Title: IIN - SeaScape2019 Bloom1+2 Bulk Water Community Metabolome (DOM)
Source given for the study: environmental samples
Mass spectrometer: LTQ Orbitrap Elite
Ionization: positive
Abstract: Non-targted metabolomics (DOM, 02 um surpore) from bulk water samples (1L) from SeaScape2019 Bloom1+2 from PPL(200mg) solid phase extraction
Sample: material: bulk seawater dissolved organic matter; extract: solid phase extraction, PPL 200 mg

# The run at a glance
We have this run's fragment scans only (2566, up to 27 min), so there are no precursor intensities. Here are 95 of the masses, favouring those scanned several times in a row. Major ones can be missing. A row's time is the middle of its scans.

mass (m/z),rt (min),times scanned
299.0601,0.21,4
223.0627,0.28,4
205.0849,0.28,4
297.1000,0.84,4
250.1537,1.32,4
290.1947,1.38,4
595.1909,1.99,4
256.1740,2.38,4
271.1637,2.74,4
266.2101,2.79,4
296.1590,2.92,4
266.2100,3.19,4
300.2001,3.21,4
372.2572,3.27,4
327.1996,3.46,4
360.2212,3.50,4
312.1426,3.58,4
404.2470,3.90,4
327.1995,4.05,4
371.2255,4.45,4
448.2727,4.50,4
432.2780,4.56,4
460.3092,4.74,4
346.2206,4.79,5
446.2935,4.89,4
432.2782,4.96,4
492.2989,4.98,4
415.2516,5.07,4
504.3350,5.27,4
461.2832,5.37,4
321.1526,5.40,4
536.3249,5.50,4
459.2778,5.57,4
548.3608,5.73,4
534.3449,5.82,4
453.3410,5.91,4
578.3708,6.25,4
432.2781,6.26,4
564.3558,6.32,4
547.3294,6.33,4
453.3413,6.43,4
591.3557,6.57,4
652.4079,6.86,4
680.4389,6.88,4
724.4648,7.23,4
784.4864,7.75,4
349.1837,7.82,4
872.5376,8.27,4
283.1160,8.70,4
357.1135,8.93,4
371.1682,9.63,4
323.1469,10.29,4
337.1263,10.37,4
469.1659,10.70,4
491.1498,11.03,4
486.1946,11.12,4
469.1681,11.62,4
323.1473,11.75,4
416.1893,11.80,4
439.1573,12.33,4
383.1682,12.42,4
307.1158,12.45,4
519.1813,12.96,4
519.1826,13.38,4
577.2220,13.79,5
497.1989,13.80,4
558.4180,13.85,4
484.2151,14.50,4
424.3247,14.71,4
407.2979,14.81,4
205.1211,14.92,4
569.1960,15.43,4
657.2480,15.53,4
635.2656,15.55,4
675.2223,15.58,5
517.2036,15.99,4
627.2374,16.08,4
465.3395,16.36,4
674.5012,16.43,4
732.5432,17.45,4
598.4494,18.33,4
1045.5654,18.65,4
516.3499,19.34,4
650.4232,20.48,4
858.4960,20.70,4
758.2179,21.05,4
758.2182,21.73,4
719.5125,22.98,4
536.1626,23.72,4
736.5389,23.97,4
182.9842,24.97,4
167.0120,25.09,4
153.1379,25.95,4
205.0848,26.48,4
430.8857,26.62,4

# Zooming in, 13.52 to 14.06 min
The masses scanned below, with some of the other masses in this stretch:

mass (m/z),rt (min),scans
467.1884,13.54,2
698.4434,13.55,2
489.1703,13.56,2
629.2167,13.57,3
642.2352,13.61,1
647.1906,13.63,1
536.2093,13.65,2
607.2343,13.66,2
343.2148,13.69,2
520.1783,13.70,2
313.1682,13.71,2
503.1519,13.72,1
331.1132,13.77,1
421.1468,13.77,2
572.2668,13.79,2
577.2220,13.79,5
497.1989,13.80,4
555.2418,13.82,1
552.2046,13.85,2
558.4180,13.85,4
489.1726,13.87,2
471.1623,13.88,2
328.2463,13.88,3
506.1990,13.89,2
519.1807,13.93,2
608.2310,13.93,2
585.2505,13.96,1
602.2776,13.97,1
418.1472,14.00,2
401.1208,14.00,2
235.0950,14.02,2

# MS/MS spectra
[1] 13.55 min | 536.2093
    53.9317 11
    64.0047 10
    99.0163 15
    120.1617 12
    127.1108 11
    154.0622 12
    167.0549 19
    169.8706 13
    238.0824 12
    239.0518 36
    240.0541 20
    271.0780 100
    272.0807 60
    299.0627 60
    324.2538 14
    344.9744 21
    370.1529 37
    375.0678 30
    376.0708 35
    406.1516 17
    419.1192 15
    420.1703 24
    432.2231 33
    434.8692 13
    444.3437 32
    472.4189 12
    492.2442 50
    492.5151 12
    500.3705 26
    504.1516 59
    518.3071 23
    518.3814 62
Ion formula C26H34NO11+; adduct and structure open. This scan alone may not settle the call.

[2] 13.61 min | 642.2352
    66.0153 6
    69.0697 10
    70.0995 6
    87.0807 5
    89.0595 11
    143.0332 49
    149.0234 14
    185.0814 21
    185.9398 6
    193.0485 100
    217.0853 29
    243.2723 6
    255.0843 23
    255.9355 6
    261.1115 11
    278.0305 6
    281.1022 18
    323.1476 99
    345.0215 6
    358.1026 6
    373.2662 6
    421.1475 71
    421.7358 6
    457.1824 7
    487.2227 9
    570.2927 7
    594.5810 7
C29H40NO15+; most likely C29H36O15 as [M+NH4]+. No structure assigned. Confidence 0.83. Class: Carboxylic acids and derivatives.
Peak assignments:
- m/z 69.0697 C5H9+
- m/z 87.0807 C5H11O+
- m/z 89.0595 C4H9O2+
- m/z 143.0332 C6H7O4+
- m/z 149.0234 C8H5O3+
- m/z 193.0485 C10H9O4+
- m/z 217.0853 C13H13O3+
- m/z 261.1115 C15H17O4+
- m/z 323.1476 C17H23O6+
- m/z 421.1475 C21H25O9+

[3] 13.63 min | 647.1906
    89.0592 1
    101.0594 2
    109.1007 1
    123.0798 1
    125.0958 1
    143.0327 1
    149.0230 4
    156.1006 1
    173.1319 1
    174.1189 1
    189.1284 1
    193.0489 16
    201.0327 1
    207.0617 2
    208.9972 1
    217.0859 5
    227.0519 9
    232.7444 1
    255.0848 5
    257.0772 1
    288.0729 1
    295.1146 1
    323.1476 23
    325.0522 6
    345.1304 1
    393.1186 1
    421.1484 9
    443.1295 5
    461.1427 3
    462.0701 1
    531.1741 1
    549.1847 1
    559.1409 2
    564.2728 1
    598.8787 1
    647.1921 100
Elutes with scan 2, and together they fit one molecule, C29H36O15, as [M+NH4]+ there and [M+Na]+ here. That would make the ion C29H36NaO15+.
Peak assignments:
- m/z 101.0594 C5H9O2+
- m/z 109.1007 C8H13+
- m/z 125.0958 C8H13O+
- m/z 149.0230 C8H5O3+
- m/z 193.0489 C10H9O4+
- m/z 207.0617 C9H12NaO4+
- m/z 217.0859 C13H13O3+
- m/z 227.0519 C8H12NaO6+
- m/z 255.0848 C12H15O6+
- m/z 295.1146 C13H20NaO6+
- m/z 323.1476 C17H23O6+
- m/z 325.0522 C12H14NaO9+
- m/z 345.1304 C17H22NaO6+
- m/z 421.1484 C21H25O9+
- m/z 443.1295 C21H24NaO9+
- m/z 461.1427 C23H25O10+
- m/z 647.1921 C29H36NaO15+ (precursor)

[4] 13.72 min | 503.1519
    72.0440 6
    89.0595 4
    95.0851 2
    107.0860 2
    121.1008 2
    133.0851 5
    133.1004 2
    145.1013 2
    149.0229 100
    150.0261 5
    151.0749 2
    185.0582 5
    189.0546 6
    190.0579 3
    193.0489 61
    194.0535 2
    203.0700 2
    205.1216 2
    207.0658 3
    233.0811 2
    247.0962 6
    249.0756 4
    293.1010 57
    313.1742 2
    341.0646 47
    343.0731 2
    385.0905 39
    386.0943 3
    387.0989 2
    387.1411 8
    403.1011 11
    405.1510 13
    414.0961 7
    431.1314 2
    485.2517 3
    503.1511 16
C25H27O11+; most likely C25H26O11 as [M+H]+. No structure assigned. Confidence 0.83.
Peak assignments:
- m/z 89.0595 C4H9O2+
- m/z 133.0851 C6H13O3+
- m/z 149.0229 C8H5O3+
- m/z 185.0582 C12H9O2+
- m/z 189.0546 C11H9O3+
- m/z 193.0489 C10H9O4+
- m/z 247.0962 C14H15O4+
- m/z 293.1010 C15H17O6+
- m/z 341.0646 C18H13O7+
- m/z 385.0905 C20H17O8+
- m/z 403.1011 C20H19O9+
- m/z 503.1511 C25H27O11+ (precursor)

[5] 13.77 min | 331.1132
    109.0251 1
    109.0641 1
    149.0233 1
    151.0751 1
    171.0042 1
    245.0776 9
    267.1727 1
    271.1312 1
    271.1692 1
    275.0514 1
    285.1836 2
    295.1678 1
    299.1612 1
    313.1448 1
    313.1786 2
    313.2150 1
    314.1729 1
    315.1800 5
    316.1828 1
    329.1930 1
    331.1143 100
C16H20NaO6+; most likely C16H20O6 as [M+Na]+. No structure assigned.

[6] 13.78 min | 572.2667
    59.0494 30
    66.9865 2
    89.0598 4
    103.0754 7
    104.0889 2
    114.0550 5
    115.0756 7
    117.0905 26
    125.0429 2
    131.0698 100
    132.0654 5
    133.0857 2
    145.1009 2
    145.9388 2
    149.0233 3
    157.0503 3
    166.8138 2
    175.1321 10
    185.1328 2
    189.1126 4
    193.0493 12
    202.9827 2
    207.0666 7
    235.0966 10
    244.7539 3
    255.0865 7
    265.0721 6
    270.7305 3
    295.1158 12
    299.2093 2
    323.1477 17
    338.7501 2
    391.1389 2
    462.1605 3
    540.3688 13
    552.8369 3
C27H42NO12+; most likely C27H38O12 as [M+NH4]+. No structure assigned. Confidence 0.70.
Peak assignments:
- m/z 59.0494 C3H7O+
- m/z 89.0598 C4H9O2+
- m/z 103.0754 C5H11O2+
- m/z 115.0756 C6H11O2+
- m/z 117.0905 C6H13O2+
- m/z 131.0698 C6H11O3+
- m/z 175.1321 C9H19O3+
- m/z 193.0493 C10H9O4+
- m/z 295.1158 C15H19O6+
- m/z 323.1477 C17H23O6+

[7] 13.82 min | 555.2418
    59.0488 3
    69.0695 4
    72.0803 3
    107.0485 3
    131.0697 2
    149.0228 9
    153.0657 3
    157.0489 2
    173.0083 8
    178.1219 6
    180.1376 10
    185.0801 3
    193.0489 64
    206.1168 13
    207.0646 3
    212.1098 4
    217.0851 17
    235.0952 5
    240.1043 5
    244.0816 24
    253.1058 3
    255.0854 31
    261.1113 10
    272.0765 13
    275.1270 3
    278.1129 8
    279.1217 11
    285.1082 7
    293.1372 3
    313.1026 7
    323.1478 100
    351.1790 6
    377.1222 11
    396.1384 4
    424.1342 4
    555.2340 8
Appears at about the same time as scan 6, and the two masses fit one molecule, C27H38O12, as [M+NH4]+ there and [M+H]+ here. So this ion is probably C27H39O12+.
Peak assignments:
- m/z 149.0228 C8H5O3+
- m/z 173.0083 C6H5O6+
- m/z 193.0489 C10H9O4+
- m/z 217.0851 C13H13O3+
- m/z 235.0952 C13H15O4+
- m/z 255.0854 C12H15O6+
- m/z 261.1113 C15H17O4+
- m/z 279.1217 C15H19O5+
- m/z 323.1478 C17H23O6+
- m/z 351.1790 C19H27O6+
- m/z 377.1222 C19H21O8+

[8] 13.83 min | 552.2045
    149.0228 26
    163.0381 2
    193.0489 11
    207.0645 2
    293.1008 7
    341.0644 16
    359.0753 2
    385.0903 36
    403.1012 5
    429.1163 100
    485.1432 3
C26H34NO12+; most likely C26H30O12 as [M+NH4]+. No structure assigned. Some main peaks are unassigned, so the spectrum may be mixed.

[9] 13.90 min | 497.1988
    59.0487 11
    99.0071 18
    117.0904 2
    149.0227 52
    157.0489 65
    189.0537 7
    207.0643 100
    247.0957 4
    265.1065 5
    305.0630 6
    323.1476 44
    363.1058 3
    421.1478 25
Ion formula C24H33O11+; adduct and structure open. Confidence 0.93.
Peak assignments:
- m/z 59.0487 C3H7O+
- m/z 99.0071 C4H3O3+
- m/z 149.0227 C8H5O3+
- m/z 157.0489 C7H9O4+
- m/z 189.0537 C11H9O3+
- m/z 207.0643 C11H11O4+
- m/z 247.0957 C14H15O4+
- m/z 265.1065 C14H17O5+
- m/z 323.1476 C17H23O6+
- m/z 421.1478 C21H25O9+

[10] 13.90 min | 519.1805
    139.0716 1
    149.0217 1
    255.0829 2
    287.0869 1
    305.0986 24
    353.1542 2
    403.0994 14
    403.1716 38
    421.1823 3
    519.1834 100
C24H32NaO11+; most likely C24H32O11 as [M+Na]+. No structure assigned. Confidence 0.98. Class: Carboxylic acids and derivatives.
Peak assignments:
- m/z 255.0829 C10H16NaO6+
- m/z 305.0986 C14H18NaO6+
- m/z 403.0994 C18H20NaO9+
- m/z 403.1716 C20H28NaO7+
- m/z 421.1823 C20H30NaO8+
- m/z 519.1834 C24H32NaO11+ (precursor)

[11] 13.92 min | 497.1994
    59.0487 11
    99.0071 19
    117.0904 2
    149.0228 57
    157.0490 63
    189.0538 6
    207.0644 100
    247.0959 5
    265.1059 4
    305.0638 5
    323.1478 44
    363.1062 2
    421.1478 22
Ion formula C24H33O11+; adduct and structure open. Confidence 0.93.
Peak assignments:
- m/z 59.0487 C3H7O+
- m/z 99.0071 C4H3O3+
- m/z 149.0228 C8H5O3+
- m/z 157.0490 C7H9O4+
- m/z 189.0538 C11H9O3+
- m/z 207.0644 C11H11O4+
- m/z 247.0959 C14H15O4+
- m/z 305.0638 C15H13O7+
- m/z 323.1478 C17H23O6+
- m/z 421.1478 C21H25O9+

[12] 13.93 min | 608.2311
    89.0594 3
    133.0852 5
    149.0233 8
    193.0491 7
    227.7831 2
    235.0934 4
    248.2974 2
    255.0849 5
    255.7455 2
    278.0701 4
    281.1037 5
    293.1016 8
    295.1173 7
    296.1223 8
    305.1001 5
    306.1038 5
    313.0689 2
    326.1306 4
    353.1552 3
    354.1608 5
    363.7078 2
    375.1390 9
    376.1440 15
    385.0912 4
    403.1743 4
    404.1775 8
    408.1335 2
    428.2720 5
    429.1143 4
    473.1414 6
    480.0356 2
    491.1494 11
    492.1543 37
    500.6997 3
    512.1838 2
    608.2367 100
Small ions: 133.0852 C6H13O3+, 89.0594 C4H9O2+.

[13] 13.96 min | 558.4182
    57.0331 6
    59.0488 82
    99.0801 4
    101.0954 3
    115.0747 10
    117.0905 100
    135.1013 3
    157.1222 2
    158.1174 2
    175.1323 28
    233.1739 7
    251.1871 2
Best structure, with high confidence: PPG (9), CC(O)COC(C)COC(C)COC(C)COC(C)COC(C)COC(C)COC(C)COC(C)CO (C27H56O10, [M+NH4]+). Confidence 0.96.
Peak assignments:
- m/z 57.0331 C3H5O+
- m/z 59.0488 C3H7O+
- m/z 99.0801 C6H11O+
- m/z 115.0747 C6H11O2+
- m/z 117.0905 C6H13O2+
- m/z 175.1323 C9H19O3+
- m/z 233.1739 C12H25O4+
Structure candidates for C27H56O10 [M+NH4]+, most likely first:
- 0.96 PPG (9), CC(O)COC(C)COC(C)COC(C)COC(C)COC(C)COC(C)COC(C)COC(C)CO
- 0.04 none of these

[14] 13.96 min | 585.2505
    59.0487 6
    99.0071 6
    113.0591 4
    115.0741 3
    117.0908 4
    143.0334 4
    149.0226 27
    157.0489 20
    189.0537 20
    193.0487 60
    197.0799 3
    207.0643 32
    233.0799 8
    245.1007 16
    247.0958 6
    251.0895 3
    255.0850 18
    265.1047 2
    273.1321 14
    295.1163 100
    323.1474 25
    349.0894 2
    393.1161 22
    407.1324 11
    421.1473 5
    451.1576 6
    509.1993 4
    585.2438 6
Tentative composition C28H41O13+. Another ion of the same compound would help confirm this. Confidence 0.69.
Peak assignments:
- m/z 59.0487 C3H7O+
- m/z 99.0071 C4H3O3+
- m/z 113.0591 C6H9O2+
- m/z 117.0908 C6H13O2+
- m/z 143.0334 C6H7O4+
- m/z 149.0226 C8H5O3+
- m/z 157.0489 C7H9O4+
- m/z 189.0537 C11H9O3+
- m/z 193.0487 C10H9O4+
- m/z 207.0643 C11H11O4+
- m/z 233.0799 C13H13O4+
- m/z 245.1007 C11H17O6+
- m/z 247.0958 C14H15O4+
- m/z 255.0850 C12H15O6+
- m/z 273.1321 C13H21O6+
- m/z 295.1163 C15H19O6+
- m/z 323.1474 C17H23O6+
- m/z 393.1161 C19H21O9+
- m/z 407.1324 C20H23O9+
- m/z 421.1473 C21H25O9+
- m/z 451.1576 C22H27O10+
- m/z 509.1993 C25H33O11+

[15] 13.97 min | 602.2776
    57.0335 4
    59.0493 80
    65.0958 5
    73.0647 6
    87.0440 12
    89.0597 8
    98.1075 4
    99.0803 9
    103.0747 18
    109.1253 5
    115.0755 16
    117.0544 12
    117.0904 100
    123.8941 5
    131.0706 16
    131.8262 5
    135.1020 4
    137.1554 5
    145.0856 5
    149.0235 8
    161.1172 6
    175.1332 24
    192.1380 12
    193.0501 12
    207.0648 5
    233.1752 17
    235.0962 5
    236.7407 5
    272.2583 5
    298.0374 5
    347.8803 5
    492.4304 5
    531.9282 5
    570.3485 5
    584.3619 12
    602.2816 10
Tentative composition C28H44NO13+. Confidence 0.51.
Peak assignments:
- m/z 57.0335 C3H5O+
- m/z 59.0493 C3H7O+
- m/z 73.0647 C4H9O+
- m/z 87.0440 C4H7O2+
- m/z 89.0597 C4H9O2+
- m/z 99.0803 C6H11O+
- m/z 103.0747 C5H11O2+
- m/z 115.0755 C6H11O2+
- m/z 117.0544 C5H9O3+
- m/z 117.0904 C6H13O2+
- m/z 131.0706 C6H11O3+
- m/z 135.1020 C6H15O3+
- m/z 145.0856 C7H13O3+
- m/z 149.0235 C8H5O3+
- m/z 161.1172 C8H17O3+
- m/z 175.1332 C9H19O3+
- m/z 192.1380 C12H18NO+
- m/z 207.0648 C11H11O4+
- m/z 235.0962 C13H15O4+
- m/z 272.2583 C16H34NO2+
- m/z 602.2816 C28H44NO13+ (precursor)

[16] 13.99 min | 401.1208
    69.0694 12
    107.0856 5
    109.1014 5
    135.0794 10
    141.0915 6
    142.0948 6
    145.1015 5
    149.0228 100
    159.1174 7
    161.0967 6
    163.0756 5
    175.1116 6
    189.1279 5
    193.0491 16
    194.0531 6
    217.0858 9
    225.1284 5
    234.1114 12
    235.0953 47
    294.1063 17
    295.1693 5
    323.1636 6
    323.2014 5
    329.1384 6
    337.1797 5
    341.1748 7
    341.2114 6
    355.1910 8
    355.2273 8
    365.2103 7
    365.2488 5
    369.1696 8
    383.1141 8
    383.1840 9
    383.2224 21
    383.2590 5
C21H21O8+; most likely C21H20O8 as [M+H]+. No structure assigned. Confidence 0.89.
Peak assignments:
- m/z 69.0694 C5H9+
- m/z 107.0856 C8H11+
- m/z 109.1014 C8H13+
- m/z 135.0794 C9H11O+
- m/z 145.1015 C11H13+
- m/z 149.0228 C8H5O3+
- m/z 163.0756 C10H11O2+
- m/z 175.1116 C12H15O+
- m/z 193.0491 C10H9O4+
- m/z 217.0858 C13H13O3+
- m/z 235.0953 C13H15O4+
Structure candidates for C21H20O8 [M+H]+, most likely first:
- 0.10 CC(C)(COC(=O)c1ccc(C(=O)O)cc1)COC(=O)c1ccc(C(=O)O)cc1
- 0.04 CC(C)(COC(=O)c1ccccc1C(=O)O)COC(=O)c1ccccc1C(=O)O
- 0.86 none of these

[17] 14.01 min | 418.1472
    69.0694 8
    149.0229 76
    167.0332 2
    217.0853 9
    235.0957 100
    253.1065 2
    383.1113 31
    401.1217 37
Comes out with scan 16, and the two masses fit one molecule, C21H20O8, as [M+H]+ there and [M+NH4]+ here. So this ion is probably C21H24NO8+.
Peak assignments:
- m/z 69.0694 C5H9+
- m/z 149.0229 C8H5O3+
- m/z 217.0853 C13H13O3+
- m/z 235.0957 C13H15O4+
- m/z 383.1113 C21H19O7+
- m/z 401.1217 C21H21O8+
Structure candidates for C21H20O8 [M+NH4]+, most likely first:
- 0.17 CC(C)(COC(=O)c1ccc(C(=O)O)cc1)COC(=O)c1ccc(C(=O)O)cc1
- 0.07 CC(C)(COC(=O)c1ccccc1C(=O)O)COC(=O)c1ccccc1C(=O)O
- 0.07 CC(C)(COC(=O)c1cccc(C(=O)O)c1)COC(=O)c1cccc(C(=O)O)c1
- 0.04 4-[5-(4-carboxybenzoyl)oxypentoxycarbonyl]benzoic acid, O=C(O)c1ccc(C(=O)OCCCCCOC(=O)c2ccc(C(=O)O)cc2)cc1
- 0.65 none of these

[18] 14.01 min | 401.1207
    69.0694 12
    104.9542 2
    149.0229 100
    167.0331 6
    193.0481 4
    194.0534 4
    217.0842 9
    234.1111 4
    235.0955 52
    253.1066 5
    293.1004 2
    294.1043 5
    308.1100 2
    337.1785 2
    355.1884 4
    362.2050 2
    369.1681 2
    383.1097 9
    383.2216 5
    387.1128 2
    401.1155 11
C21H21O8+; most likely C21H20O8 as [M+H]+. No structure assigned. Confidence 0.93.
Peak assignments:
- m/z 69.0694 C5H9+
- m/z 149.0229 C8H5O3+
- m/z 167.0331 C8H7O4+
- m/z 217.0842 C13H13O3+
- m/z 235.0955 C13H15O4+
- m/z 253.1066 C13H17O5+
Structure candidates for C21H20O8 [M+H]+, most likely first:
- 0.19 CC(C)(COC(=O)c1ccc(C(=O)O)cc1)COC(=O)c1ccc(C(=O)O)cc1
- 0.12 CC(C)(COC(=O)c1ccccc1C(=O)O)COC(=O)c1ccccc1C(=O)O
- 0.09 CC(C)(COC(=O)c1cccc(C(=O)O)c1)COC(=O)c1cccc(C(=O)O)c1
- 0.05 4-[5-(4-carboxybenzoyl)oxypentoxycarbonyl]benzoic acid, O=C(O)c1ccc(C(=O)OCCCCCOC(=O)c2ccc(C(=O)O)cc2)cc1
- 0.55 none of these

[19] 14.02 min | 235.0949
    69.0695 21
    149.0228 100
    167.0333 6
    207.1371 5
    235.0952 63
Ion formula C13H15O4+; adduct and structure open. Confidence 0.99.
Peak assignments:
- m/z 69.0695 C5H9+
- m/z 149.0228 C8H5O3+
- m/z 167.0333 C8H7O4+
- m/z 235.0952 C13H15O4+ (precursor)
Structure candidates for C13H14O4 [M+H]+, most likely first:
- 0.09 O=C1OCCCCCOC(=O)c2ccccc21
- 0.05 4,4-dimethyl-3,5-dihydro-2,6-benzodioxonine-1,7-dione, CC1(C)COC(=O)c2ccccc2C(=O)OC1
- 0.04 CC1(C)COC(=O)c2cccc(c2)C(=O)OC1
- 0.82 none of these

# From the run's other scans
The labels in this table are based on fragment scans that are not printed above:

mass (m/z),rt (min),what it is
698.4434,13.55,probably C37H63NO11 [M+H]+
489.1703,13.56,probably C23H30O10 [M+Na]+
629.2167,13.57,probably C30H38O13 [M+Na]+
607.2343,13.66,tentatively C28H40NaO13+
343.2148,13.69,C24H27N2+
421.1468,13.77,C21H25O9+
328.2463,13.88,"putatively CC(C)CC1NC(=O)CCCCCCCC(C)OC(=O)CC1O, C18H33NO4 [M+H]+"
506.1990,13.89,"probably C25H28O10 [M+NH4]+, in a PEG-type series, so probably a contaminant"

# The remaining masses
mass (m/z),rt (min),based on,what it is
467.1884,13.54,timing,probably [M+H]+ of the molecule that gives 489.1703 (C23H30O10)
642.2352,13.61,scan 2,probably C29H36O15 [M+NH4]+
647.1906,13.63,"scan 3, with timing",probably [M+Na]+ of the molecule that gives 642.2352 (C29H36O15)
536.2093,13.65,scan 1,probably C26H34NO11+
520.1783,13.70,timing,probably [M+NH4]+ of the molecule that gives 503.1519 (C25H26O11)
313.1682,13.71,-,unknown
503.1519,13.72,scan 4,probably C25H26O11 [M+H]+
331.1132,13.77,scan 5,probably C16H20O6 [M+Na]+
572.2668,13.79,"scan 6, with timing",probably [M+NH4]+ of the molecule that gives 555.2418 (C27H38O12)
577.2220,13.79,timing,probably [M+Na]+ of the molecule that gives 555.2418 (C27H38O12)
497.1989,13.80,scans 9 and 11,C24H33O11+
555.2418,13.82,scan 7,probably C27H38O12 [M+H]+
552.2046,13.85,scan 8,probably C26H30O12 [M+NH4]+ (the spectrum may be mixed)
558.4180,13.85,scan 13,"PPG (9), C27H56O10 [M+NH4]+, usually a lab contaminant"
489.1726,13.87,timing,"probably [M+H]+ of the molecule that gives 506.1990 (C25H28O10), in a PEG-type series, so probably a contaminant"
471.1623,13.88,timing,"probably [M+H-H2O]+ of the molecule that gives 506.1990 (C25H28O10), in a PEG-type series, so probably a contaminant"
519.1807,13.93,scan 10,probably C24H32O11 [M+Na]+
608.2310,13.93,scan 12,unknown
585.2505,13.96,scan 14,tentatively C28H41O13+
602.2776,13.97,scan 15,tentatively C28H44NO13+
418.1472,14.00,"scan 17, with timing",probably [M+NH4]+ of the molecule that gives 401.1208 (C21H20O8)
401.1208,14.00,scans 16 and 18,probably C21H20O8 [M+H]+
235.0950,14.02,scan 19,C13H15O4+

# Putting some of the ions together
- At 13.56 min, 2 masses probably come from one molecule, C23H30O10: 489.1703 [M+Na]+ and 467.1884 [M+H]+.
- At 13.61 min, 2 masses probably come from one molecule, C29H36O15: 642.2352 [M+NH4]+ and 647.1906 [M+Na]+.
- At 13.72 min, 2 masses probably come from one molecule, C25H26O11: 503.1519 [M+H]+ and 520.1783 [M+NH4]+.
- At 13.82 min, 3 masses probably come from one molecule, C27H38O12: 555.2418 [M+H]+, 577.2220 [M+Na]+ and 572.2668 [M+NH4]+.
- At 13.89 min, 3 masses probably come from one molecule, C25H28O10, in a PEG-type series, so probably a contaminant: 506.1990 [M+NH4]+, 489.1726 [M+H]+ and 471.1623 [M+H-H2O]+.
- At 14.00 min, 2 masses probably come from one molecule, C21H20O8: 401.1208 [M+H]+ and 418.1472 [M+NH4]+.